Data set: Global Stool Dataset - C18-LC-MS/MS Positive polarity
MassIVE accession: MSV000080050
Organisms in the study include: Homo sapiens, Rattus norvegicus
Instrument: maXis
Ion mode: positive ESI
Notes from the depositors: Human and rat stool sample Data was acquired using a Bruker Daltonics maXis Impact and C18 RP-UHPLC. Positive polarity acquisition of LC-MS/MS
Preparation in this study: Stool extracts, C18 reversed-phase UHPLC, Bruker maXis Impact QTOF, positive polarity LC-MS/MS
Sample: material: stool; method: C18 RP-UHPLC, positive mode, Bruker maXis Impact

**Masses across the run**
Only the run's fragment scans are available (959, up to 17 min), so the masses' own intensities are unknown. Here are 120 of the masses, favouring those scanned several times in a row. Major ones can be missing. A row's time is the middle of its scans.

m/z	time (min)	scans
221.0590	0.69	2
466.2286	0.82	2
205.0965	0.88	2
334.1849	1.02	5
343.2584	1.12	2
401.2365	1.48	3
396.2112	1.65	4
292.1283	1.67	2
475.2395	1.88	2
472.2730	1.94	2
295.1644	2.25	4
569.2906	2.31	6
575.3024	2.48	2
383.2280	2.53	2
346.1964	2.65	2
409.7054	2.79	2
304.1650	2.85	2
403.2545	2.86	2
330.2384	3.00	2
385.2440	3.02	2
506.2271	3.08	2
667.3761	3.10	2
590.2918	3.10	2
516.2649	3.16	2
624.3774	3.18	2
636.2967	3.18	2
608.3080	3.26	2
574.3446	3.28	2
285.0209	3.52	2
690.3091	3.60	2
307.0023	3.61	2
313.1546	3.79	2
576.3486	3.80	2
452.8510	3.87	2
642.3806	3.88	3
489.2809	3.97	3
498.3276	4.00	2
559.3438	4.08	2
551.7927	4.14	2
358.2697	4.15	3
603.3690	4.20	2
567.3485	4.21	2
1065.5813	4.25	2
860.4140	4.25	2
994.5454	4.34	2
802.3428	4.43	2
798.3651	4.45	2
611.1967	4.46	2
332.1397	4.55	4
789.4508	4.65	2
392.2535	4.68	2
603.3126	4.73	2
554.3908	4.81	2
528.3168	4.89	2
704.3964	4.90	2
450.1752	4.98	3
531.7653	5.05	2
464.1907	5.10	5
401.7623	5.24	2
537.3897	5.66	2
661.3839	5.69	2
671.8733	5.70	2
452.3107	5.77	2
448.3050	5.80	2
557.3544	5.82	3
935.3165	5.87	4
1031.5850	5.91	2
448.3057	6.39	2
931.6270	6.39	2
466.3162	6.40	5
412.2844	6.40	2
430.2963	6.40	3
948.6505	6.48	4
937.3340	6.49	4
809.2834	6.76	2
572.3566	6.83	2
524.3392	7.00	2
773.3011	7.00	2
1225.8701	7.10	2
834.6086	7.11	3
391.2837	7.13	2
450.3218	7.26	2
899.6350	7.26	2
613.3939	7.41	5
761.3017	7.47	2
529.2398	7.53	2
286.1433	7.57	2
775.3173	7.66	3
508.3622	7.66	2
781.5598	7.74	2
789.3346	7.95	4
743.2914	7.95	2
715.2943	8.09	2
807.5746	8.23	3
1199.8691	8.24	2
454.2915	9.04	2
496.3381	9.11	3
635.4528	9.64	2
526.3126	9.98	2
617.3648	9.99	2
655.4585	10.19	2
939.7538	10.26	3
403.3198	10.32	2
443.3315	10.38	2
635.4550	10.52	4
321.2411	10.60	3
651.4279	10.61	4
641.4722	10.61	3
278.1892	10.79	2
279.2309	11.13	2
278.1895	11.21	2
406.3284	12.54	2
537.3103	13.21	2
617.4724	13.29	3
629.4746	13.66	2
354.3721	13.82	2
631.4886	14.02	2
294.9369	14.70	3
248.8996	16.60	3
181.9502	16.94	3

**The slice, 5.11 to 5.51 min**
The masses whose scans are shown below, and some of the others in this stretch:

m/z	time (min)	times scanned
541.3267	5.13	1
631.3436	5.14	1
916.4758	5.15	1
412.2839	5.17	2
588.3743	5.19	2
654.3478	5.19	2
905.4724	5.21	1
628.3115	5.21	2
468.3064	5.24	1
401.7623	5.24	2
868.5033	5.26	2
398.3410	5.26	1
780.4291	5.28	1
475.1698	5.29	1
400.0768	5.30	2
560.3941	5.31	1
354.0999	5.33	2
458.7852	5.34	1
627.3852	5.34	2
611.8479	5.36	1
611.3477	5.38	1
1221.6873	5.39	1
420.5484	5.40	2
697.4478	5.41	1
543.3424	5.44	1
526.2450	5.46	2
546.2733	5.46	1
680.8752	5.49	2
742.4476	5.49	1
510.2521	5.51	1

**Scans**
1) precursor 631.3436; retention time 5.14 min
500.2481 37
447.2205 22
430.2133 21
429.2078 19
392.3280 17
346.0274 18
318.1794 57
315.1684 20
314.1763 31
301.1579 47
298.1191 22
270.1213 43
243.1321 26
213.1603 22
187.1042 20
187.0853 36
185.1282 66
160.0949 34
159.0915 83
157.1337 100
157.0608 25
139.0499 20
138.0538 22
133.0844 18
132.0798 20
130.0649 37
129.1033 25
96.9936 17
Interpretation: Fragments with one fitting formula: 157.1337 C8H17N2O+, 132.0798 C9H10N+, 130.0649 C9H8N+. Commonly read as 130.0649 (indole methylene), though other structures fit.

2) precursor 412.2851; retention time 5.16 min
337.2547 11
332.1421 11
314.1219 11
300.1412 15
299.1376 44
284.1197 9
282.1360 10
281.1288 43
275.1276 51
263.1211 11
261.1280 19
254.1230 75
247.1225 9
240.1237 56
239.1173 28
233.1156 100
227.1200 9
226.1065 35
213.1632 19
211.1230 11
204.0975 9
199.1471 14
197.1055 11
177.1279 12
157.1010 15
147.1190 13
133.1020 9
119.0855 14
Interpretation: Mass differences fit C2H5NO2 to 337.2547. Fragments with one fitting formula: 157.1010 C12H13+, 133.1020 C10H13+, 119.0855 C9H11+.

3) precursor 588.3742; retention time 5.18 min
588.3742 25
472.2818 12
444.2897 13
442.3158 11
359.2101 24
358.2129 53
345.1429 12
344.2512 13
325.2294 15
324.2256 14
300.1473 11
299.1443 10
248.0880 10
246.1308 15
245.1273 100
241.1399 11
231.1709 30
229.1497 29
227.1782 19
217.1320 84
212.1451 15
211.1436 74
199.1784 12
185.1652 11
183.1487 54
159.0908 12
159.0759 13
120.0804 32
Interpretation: Likely formula C31H49N5O6 ([M+H]+, ion C31H50N5O6+). (p = 0.94).
Peaks:
  120.0804 C8H10N+
  159.0759 C6H11N2O3+
  159.0908 C10H11N2+
  183.1487 C10H19N2O+
  185.1652 C10H21N2O+
  211.1436 C11H19N2O2+
  217.1320 C13H17N2O+
  227.1782 C17H23+
  231.1709 C11H23N2O3+
  241.1399 C8H21N2O6+
  245.1273 C14H17N2O2+
  248.0880 C8H14N3O6+
  299.1443 C22H19O+
  300.1473 C20H18N3+
  344.2512 C17H34N3O4+
  345.1429 C18H21N2O5+
  358.2129 C20H28N3O3+
  359.2101 C21H29NO4+•
  588.3742 C31H50N5O6+ precursor
Possible structures for C31H49N5O6 [M+H]+ (probability):
  CCC(C)C(NC(=O)C(NC(=O)C1CCCN1C(=O)C(N)Cc1ccccc1)C(C)CC)C(=O)NC(C(=O)O)C(C)C: 0.15
  CCC(C)C(NC(=O)C1CCCN1C(=O)C(N)Cc1ccccc1)C(=O)NC(CC(C)C)C(=O)NC(C(=O)O)C(C)C: 0.04
  none of these: 0.81

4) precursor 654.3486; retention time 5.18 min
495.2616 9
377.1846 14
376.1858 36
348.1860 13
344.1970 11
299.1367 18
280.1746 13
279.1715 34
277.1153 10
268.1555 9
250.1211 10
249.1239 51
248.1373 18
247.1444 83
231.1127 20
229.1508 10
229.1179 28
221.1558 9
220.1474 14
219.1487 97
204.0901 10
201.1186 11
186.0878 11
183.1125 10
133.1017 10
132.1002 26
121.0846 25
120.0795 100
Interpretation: Likely formula C34H47N5O8 ([M+H]+, ion C34H48N5O8+). (p = 0.92).
Peaks:
  120.0795 C8H10N+
  183.1125 C9H15N2O2+
  186.0878 C7H12N3O3+
  219.1487 C13H19N2O+
  229.1179 C10H17N2O4+
  231.1127 C13H15N2O2+
  247.1444 C14H19N2O2+
  248.1373 C13H18N3O2+
  249.1239 C13H17N2O3+
  250.1211 C17H16NO+
  344.1970 C19H26N3O3+
  348.1860 C13H26N5O6+
  376.1858 C19H26N3O5+
  377.1846 C23H25N2O3+
Possible structures for C34H47N5O8 [M+H]+ (probability):
  CC(C)CC(NC(=O)C(Cc1ccccc1)NC(=O)C(CCC(=O)O)NC(=O)C(NC(=O)C(N)Cc1ccccc1)C(C)C)C(=O)O (in silico): 0.14
  CCC(C)C(NC(=O)C(Cc1ccccc1)NC(=O)C(CCC(=O)O)NC(=O)C(NC(=O)C(N)Cc1ccccc1)C(C)C)C(=O)O (in silico): 0.03
  none of these: 0.83

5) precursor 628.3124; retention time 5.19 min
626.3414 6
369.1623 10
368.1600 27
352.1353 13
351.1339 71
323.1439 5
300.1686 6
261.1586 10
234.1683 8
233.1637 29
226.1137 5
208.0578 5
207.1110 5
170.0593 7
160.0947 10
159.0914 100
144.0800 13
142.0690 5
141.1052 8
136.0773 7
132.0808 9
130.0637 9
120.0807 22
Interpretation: Likely formula C35H41N5O6 ([M+H]+, ion C35H42N5O6+). (p = 0.96).
Peaks:
  120.0807 C8H10N+
  130.0637 C9H8N+
  132.0808 C9H10N+
  144.0800 C10H10N+
  159.0914 C10H11N2+
  170.0593 C11H8NO+
  226.1137 C5H16N5O5+
  233.1637 C14H21N2O+
  261.1586 C15H21N2O2+
  300.1686 C17H22N3O2+
  323.1439 C24H19O+
  351.1339 C20H19N2O4+
  368.1600 C20H22N3O4+
Possible structures for C35H41N5O6 [M+H]+ (probability):
  CCC(C)C(NC(=O)C(N)Cc1ccccc1)C(=O)NC(Cc1c[nH]c2ccccc12)C(=O)NC(Cc1ccc(O)cc1)C(=O)O (in silico): 0.09
  CC(C)CC(NC(=O)C(N)Cc1ccccc1)C(=O)NC(Cc1c[nH]c2ccccc12)C(=O)NC(Cc1ccc(O)cc1)C(=O)O (in silico): 0.04
  none of these: 0.87

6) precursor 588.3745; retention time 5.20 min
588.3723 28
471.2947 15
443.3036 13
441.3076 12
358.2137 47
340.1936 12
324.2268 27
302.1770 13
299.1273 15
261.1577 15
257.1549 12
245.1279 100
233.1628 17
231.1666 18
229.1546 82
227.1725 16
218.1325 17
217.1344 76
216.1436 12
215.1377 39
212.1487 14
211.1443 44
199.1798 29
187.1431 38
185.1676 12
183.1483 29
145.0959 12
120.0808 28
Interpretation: Best ion formula, uncertain: C31H50N5O6+. (p = 0.56).
Peaks:
  120.0808 C8H10N+
  145.0959 C6H13N2O2+
  183.1483 C10H19N2O+
  187.1431 C9H19N2O2+
  199.1798 C11H23N2O+
  211.1443 C11H19N2O2+
  215.1377 C10H19N2O3+
  217.1344 C13H17N2O+
  229.1546 C11H21N2O3+
  245.1279 C14H17N2O2+
  302.1770 C21H22N2+•
  324.2268 C17H30N3O3+
  471.2947 C26H39N4O4+ (loss of C5H11NO2)
  588.3723 C31H50N5O6+ precursor
Possible structures for C31H49N5O6 [M+H]+ (probability):
  CCC(C)C(NC(=O)C(NC(=O)C1CCCN1C(=O)C(N)Cc1ccccc1)C(C)CC)C(=O)NC(C(=O)O)C(C)C: 0.15
  CCC(C)C(NC(=O)C1CCCN1C(=O)C(N)Cc1ccccc1)C(=O)NC(CC(C)C)C(=O)NC(C(=O)O)C(C)C: 0.07
  none of these: 0.78

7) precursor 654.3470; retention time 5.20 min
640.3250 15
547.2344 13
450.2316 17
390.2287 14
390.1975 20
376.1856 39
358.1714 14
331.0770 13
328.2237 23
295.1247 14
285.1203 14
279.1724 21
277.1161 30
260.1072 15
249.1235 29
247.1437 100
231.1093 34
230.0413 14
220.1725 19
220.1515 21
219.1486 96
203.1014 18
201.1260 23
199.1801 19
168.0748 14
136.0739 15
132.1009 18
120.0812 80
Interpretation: Likely formula C34H47N5O8 ([M+H]+, ion C34H48N5O8+). A better scan would help confirm this. (p = 0.91).
Peaks:
  120.0812 C8H10N+
  132.1009 C6H14NO2+
  136.0739 C6H8N4+•
  199.1801 C11H23N2O+
  201.1260 C14H17O+
  203.1014 C8H15N2O4+
  219.1486 C13H19N2O+
  247.1437 C14H19N2O2+
  249.1235 C13H17N2O3+
  295.1247 C9H19N4O7+
  358.1714 C14H24N5O6+
  376.1856 C19H26N3O5+
  390.1975 C15H28N5O7+
  450.2316 C21H32N5O6+
Possible structures for C34H47N5O8 [M+H]+ (probability):
  CC(C)CC(NC(=O)C(Cc1ccccc1)NC(=O)C(CCC(=O)O)NC(=O)C(NC(=O)C(N)Cc1ccccc1)C(C)C)C(=O)O (in silico): 0.12
  CCC(C)C(NC(=O)C(Cc1ccccc1)NC(=O)C(CCC(=O)O)NC(=O)C(NC(=O)C(N)Cc1ccccc1)C(C)C)C(=O)O (in silico): 0.03
  none of these: 0.85

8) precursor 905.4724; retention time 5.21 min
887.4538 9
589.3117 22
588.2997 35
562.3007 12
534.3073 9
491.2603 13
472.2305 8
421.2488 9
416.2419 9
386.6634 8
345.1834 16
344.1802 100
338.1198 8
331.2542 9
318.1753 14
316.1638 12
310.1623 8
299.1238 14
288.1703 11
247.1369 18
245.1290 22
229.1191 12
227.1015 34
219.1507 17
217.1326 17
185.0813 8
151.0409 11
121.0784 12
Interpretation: Best ion formula, uncertain: C46H65N8O11+. (p = 0.56).
Peaks:
  217.1326 C13H17N2O+
  227.1015 C10H15N2O4+
  245.1290 C14H17N2O2+
  288.1703 C16H22N3O2+
  316.1638 C17H22N3O3+
  318.1753 C12H24N5O5+
  331.2542 C13H31N8O2+
Possible structures for C46H64N8O11 [M+H]+ (probability):
  CC(NC(=O)C(NC(=O)C(N)Cc1ccccc1)C(C)C)C(=O)N1CCCC1C(=O)NC(Cc1ccccc1)C(=O)N1CCCC1C(=O)NC(CCC(=O)O)C(=O)NC(C(=O)O)C(C)C: 0.21
  CC(NC(=O)C(N)C(C)C)C(=O)N1CCCC1C(=O)NC(Cc1ccccc1)C(=O)N1CCCC1C(=O)NC(CCC(=O)O)C(=O)NC(C(=O)NC(Cc1ccccc1)C(=O)O)C(C)C: 0.06
  none of these: 0.73

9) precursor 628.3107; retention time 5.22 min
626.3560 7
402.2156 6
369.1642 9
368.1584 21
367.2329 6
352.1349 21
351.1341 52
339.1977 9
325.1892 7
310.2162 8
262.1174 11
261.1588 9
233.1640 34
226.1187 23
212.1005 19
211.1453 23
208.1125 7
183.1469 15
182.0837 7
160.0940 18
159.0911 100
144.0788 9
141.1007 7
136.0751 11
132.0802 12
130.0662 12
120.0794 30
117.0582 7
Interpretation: Best ion formula, uncertain: C35H42N5O6+. (p = 0.80).
Peaks:
  120.0794 C8H10N+
  132.0802 C9H10N+
  136.0751 C8H10NO+
  159.0911 C10H11N2+
  208.1125 C15H14N+
  226.1187 C10H16N3O3+
  233.1640 C14H21N2O+
  261.1588 C15H21N2O2+
  262.1174 C13H16N3O3+
  310.2162 C21H28NO+
  325.1892 C20H25N2O2+
  351.1341 C20H19N2O4+
  367.2329 C18H31N4O4+
  368.1584 C20H22N3O4+
  402.2156 C25H28N3O2+

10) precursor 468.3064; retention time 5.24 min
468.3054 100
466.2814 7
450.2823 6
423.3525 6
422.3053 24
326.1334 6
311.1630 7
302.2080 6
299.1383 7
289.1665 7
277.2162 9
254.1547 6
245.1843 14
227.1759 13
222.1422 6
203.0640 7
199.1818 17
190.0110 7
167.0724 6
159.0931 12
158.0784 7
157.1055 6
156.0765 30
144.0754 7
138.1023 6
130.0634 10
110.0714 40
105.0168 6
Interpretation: Likely formula C24H41N3O6 ([M+H]+, ion C24H42N3O6+). A better scan would help confirm this. (p = 0.72).
Peaks:
  110.0714 C5H8N3+
  138.1023 C7H12N3+
  144.0754 C5H10N3O2+
  156.0765 C6H10N3O2+
  167.0724 C12H9N+•
  227.1759 C12H23N2O2+
  245.1843 C12H25N2O3+
  254.1547 C17H20NO+
  277.2162 C18H29O2+ (loss of C6H13N3O4)
  289.1665 C17H23NO3+•
  326.1334 C14H20N3O6+ (loss of C10H22)
  468.3054 C24H42N3O6+ precursor

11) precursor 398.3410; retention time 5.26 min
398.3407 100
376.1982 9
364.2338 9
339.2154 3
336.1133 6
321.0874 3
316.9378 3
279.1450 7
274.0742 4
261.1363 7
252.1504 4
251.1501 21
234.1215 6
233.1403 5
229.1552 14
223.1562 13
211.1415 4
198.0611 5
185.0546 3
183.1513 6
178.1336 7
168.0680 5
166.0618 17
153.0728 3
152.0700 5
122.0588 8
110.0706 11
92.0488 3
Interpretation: Fragments with one fitting formula: 92.0488 C6H6N+.

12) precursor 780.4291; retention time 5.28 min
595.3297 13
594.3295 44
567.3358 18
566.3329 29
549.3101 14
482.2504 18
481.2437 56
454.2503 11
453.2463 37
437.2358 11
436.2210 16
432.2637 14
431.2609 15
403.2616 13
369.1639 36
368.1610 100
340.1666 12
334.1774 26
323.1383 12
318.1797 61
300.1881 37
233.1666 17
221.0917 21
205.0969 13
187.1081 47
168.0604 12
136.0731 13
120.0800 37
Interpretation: Likely formula C40H57N7O9 ([M+H]+, ion C40H58N7O9+). (p = 0.86). Likely class: Polypeptides.
Peaks:
  120.0800 C8H10N+
  168.0604 C3H10N3O5+
  187.1081 C8H15N2O3+
  205.0969 C11H13N2O2+
  221.0917 C11H13N2O3+
  300.1881 C9H26N5O6+
  318.1797 C17H24N3O3+
  323.1383 C19H19N2O3+
  567.3358 C28H47N4O8+
  595.3297 C29H47N4O9+ (loss of C11H11N3)

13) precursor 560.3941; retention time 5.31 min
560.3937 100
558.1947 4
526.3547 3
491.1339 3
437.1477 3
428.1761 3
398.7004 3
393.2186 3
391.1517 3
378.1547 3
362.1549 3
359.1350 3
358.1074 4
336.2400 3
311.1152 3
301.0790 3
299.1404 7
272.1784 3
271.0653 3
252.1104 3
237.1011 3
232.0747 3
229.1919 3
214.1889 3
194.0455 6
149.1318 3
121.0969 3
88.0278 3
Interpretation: Best ion formula, uncertain: C33H54NO6+. This ion alone may not settle the call.

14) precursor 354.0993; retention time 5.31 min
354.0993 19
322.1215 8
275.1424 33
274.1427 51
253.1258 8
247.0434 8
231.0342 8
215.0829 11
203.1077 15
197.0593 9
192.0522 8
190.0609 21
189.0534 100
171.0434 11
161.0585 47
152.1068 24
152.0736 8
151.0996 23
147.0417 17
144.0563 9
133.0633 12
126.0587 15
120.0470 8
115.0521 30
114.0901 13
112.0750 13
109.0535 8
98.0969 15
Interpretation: Likely formula C16H19NO6S ([M+H]+, ion C16H20NO6S+). A better scan would help confirm this. (p = 0.90).
Peaks:
  98.0969 C6H12N+
  112.0750 C6H10NO+
  114.0901 C6H12NO+
  120.0470 C4H10NOS+
  133.0633 C9H9O+
  151.0996 C9H13NO+•
  152.0736 C5H14NO2S+
  152.1068 C9H14NO+
  161.0585 C10H9O2+ (loss of C6H11NO4S)
  171.0434 C11H7O2+ (loss of C5H13NO4S)
  189.0534 C11H9O3+ (loss of C5H11NO3S)
  190.0609 C11H10O3+•
  197.0593 C13H9O2+
  247.0434 C13H11O3S+ (loss of C3H9NO3)
  274.1427 C16H20NO3+ (loss of SO3)
  354.0993 C16H20NO6S+ precursor
Possible structures for C16H19NO6S [M+H]+ (probability):
  O=C(C=CC=Cc1ccc(O)c(OS(=O)(=O)O)c1)N1CCCCC1 (in silico): 0.08
  O=C(C=CC=Cc1ccc(OS(=O)(=O)O)c(O)c1)N1CCCCC1 (in silico): 0.06
  none of these: 0.86

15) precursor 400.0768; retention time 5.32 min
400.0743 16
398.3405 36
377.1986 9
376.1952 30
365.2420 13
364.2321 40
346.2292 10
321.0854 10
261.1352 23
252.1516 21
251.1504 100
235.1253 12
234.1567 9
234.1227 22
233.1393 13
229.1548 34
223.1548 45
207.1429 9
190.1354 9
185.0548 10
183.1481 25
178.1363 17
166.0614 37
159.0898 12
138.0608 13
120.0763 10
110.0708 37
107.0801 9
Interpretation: Fragments with one fitting formula: 107.0801 C3H11N2O2+.

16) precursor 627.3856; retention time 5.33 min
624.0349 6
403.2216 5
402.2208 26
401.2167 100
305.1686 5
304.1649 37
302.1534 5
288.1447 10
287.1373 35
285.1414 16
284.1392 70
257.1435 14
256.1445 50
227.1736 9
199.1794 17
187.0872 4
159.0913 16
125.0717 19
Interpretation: Likely formula C33H50N6O6 ([M+H]+, ion C33H51N6O6+). (p = 0.98).
Peaks:
  125.0717 C6H9N2O+
  159.0913 C10H11N2+
  187.0872 C11H11N2O+
  199.1794 C11H23N2O+
  256.1445 C15H18N3O+
  257.1435 C7H21N4O6+
  284.1392 C16H18N3O2+
  287.1373 C16H19N2O3+
  302.1534 C21H20NO+
  304.1649 C16H22N3O3+
  401.2167 C21H29N4O4+
Possible structures for C33H50N6O6 [M+H]+ (probability):
  CCC(C)C(N)C(=O)NC(C(=O)N1CCCC1C(=O)NC(Cc1c[nH]c2ccccc12)C(=O)NC(C(=O)O)C(C)C)C(C)CC (in silico): 0.10
  CCC(C)C(N)C(=O)NC(CC(C)C)C(=O)N1CCCC1C(=O)NC(Cc1c[nH]c2ccccc12)C(=O)NC(C(=O)O)C(C)C (in silico): 0.04
  none of these: 0.86

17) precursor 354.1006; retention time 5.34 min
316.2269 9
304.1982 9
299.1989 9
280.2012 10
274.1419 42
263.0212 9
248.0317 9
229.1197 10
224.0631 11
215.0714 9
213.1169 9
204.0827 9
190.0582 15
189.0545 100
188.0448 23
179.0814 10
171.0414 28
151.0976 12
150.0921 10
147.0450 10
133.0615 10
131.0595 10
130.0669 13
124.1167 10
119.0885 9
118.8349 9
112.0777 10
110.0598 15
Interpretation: Likely formula C16H19NO6S ([M+H]+, ion C16H20NO6S+). A better scan would help confirm this. (p = 0.92).
Peaks:
  110.0598 C6H8NO+
  119.0885 C6H15S+
  189.0545 C11H9O3+ (loss of C5H11NO3S)
  204.0827 C12H14NS+ (loss of C4H6O6)
  274.1419 C16H20NO3+ (loss of SO3)
Possible structures for C16H19NO6S [M+H]+ (probability):
  O=C(C=CC=Cc1ccc(O)c(OS(=O)(=O)O)c1)N1CCCCC1 (in silico): 0.08
  O=C(C=CC=Cc1ccc(OS(=O)(=O)O)c(O)c1)N1CCCCC1 (in silico): 0.06
  none of these: 0.86

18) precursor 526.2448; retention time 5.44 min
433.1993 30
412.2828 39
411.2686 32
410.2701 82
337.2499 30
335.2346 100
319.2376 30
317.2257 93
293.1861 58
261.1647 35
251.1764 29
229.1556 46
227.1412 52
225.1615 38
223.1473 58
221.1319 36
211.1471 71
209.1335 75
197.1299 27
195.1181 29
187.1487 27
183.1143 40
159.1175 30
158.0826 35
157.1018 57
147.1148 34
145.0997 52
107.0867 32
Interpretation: Best ion formula, uncertain: C26H40NO8S+. A better scan would help confirm this. (p = 0.76).
Peaks:
  145.0997 C11H13+
  157.1018 C12H13+
  159.1175 C12H15+
  187.1487 C14H19+
  209.1335 C16H17+
  211.1471 C16H19+
  221.1319 C17H17+
  223.1473 C17H19+
  227.1412 C16H19O+
  317.2257 C24H29+
  335.2346 C24H31O+
  337.2499 C24H33O+ (loss of C2H7NO7S)
  410.2701 C23H40NO3S+ (loss of C3O5)
  412.2828 C23H40O6+•
Possible structures for C26H41NO9S [M+H-H2O]+ (probability):
  Glycocholenate sulfate, CC(C=CC(=O)NCC(=O)O)C1CCC2C3C(O)CC4CC(OS(=O)(=O)O)CCC4(C)C3CC(O)C12C: 0.10
  none of these: 0.90

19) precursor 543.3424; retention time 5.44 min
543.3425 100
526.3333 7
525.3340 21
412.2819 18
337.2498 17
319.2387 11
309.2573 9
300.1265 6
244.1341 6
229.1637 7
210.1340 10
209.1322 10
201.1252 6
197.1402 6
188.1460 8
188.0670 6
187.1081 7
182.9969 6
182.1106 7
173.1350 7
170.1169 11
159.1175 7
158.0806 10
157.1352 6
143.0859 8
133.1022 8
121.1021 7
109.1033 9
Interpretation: Best ion formula, uncertain: C31H47N2O6+. (p = 0.54).
Peaks:
  143.0859 C11H11+
  158.0806 C7H12NO3+
  159.1175 C12H15+
  170.1169 C9H16NO2+
  187.1081 C8H15N2O3+
  209.1322 C16H17+
  210.1340 C8H20NO5+
  244.1341 C15H18NO2+
  309.2573 C23H33+
  319.2387 C19H31N2O2+
  412.2819 C26H38NO3+ (loss of C5H9NO3)
  525.3340 C31H45N2O5+ (loss of H2O)
  543.3425 C31H47N2O6+ precursor

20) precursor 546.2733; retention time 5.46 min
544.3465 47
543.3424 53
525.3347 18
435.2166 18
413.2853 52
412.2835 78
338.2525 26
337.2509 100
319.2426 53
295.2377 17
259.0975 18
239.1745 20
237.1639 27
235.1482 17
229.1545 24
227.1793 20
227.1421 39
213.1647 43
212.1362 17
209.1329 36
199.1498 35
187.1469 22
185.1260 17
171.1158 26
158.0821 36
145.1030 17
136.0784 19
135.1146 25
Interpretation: Best ion formula, uncertain: C26H44NO9S+. (p = 0.64).
Peaks:
  145.1030 C8H17S+
  171.1158 C13H15+
  187.1469 C14H19+
  199.1498 C12H23S+
  209.1329 C16H17+
  213.1647 C16H21+
  227.1421 C16H19O+
  227.1793 C17H23+
  235.1482 C18H19+
  237.1639 C18H21+
  337.2509 C24H33O+
  412.2835 C23H40O6+•
  435.2166 C24H35O5S+
Possible structures (probability):
  CC(CCC(=O)NCC(=O)O)C1CCC2C3C(OS(=O)(=O)O)CC4CC(O)CCC4(C)C3CC(O)C12C as [M+H]+: 0.21
  CC(CCC(=O)NCC(=O)O)C1CCC2C3C(O)CC4CC(OS(=O)(=O)O)CCC4(C)C3CC(O)C12C as [M+H]+: 0.14
  Cholane glycine derivative, CC(CCC(=O)NCC(=O)O)C1CCC2C3C(O)CC4CC(O)CCC4(C)C3CC(OS(=O)(=O)O)C12C as [M+H]+: 0.04
  CC(=O)OC1CC2C(C(OS(=O)(=O)O)CC3CC(=O)CCC32C)C2CCC(C(C)CCC(=O)O)C12C as [M+NH4]+: 0.04
  none of these: 0.57

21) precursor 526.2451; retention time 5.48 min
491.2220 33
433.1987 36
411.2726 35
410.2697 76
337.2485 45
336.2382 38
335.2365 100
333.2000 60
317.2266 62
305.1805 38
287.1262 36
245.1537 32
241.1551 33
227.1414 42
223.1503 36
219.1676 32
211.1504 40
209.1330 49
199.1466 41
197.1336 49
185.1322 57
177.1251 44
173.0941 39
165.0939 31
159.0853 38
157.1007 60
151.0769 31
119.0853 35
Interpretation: Best ion formula, uncertain: C26H40NO8S+. A better scan would help confirm this. (p = 0.75).
Peaks:
  119.0853 C9H11+
  157.1007 C12H13+
  165.0939 C7H17O2S+
  185.1322 C14H17+
  199.1466 C15H19+
  209.1330 C16H17+
  211.1504 C13H23S+
  223.1503 C14H23S+
  227.1414 C16H19O+
  245.1537 C16H21O2+
  287.1262 C17H19O4+
  317.2266 C24H29+
  335.2365 C24H31O+
  410.2697 C23H40NO3S+ (loss of C3O5)
Possible structures for C26H41NO9S [M+H-H2O]+ (probability):
  Glycocholenate sulfate, CC(C=CC(=O)NCC(=O)O)C1CCC2C3C(O)CC4CC(OS(=O)(=O)O)CCC4(C)C3CC(O)C12C: 0.10
  none of these: 0.90

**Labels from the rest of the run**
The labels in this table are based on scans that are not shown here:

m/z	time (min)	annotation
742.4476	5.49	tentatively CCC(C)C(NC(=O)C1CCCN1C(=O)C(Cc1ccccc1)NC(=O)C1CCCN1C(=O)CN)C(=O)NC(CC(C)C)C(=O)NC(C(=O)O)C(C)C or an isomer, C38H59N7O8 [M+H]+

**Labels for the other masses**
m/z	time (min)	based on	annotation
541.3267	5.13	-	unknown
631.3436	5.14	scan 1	unknown
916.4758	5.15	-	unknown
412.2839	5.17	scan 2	unknown
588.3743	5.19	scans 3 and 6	probably C31H49N5O6 [M+H]+
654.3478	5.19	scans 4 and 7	probably C34H47N5O8 [M+H]+
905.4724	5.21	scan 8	tentatively C46H65N8O11+
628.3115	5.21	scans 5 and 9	probably C35H41N5O6 [M+H]+
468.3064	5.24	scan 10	probably C24H41N3O6 [M+H]+
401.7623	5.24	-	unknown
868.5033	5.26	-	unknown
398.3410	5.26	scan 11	unknown
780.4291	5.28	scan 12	probably C40H57N7O9 [M+H]+
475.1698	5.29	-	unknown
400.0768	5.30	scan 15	unknown
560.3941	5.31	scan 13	tentatively C33H54NO6+
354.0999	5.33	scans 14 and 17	probably C16H19NO6S [M+H]+
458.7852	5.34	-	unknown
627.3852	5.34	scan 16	probably C33H50N6O6 [M+H]+
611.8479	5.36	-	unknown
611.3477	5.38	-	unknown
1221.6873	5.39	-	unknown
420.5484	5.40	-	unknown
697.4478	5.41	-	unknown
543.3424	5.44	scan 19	tentatively C31H47N2O6+
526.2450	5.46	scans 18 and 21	tentatively C26H40NO8S+
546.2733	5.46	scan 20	tentatively C26H44NO9S+
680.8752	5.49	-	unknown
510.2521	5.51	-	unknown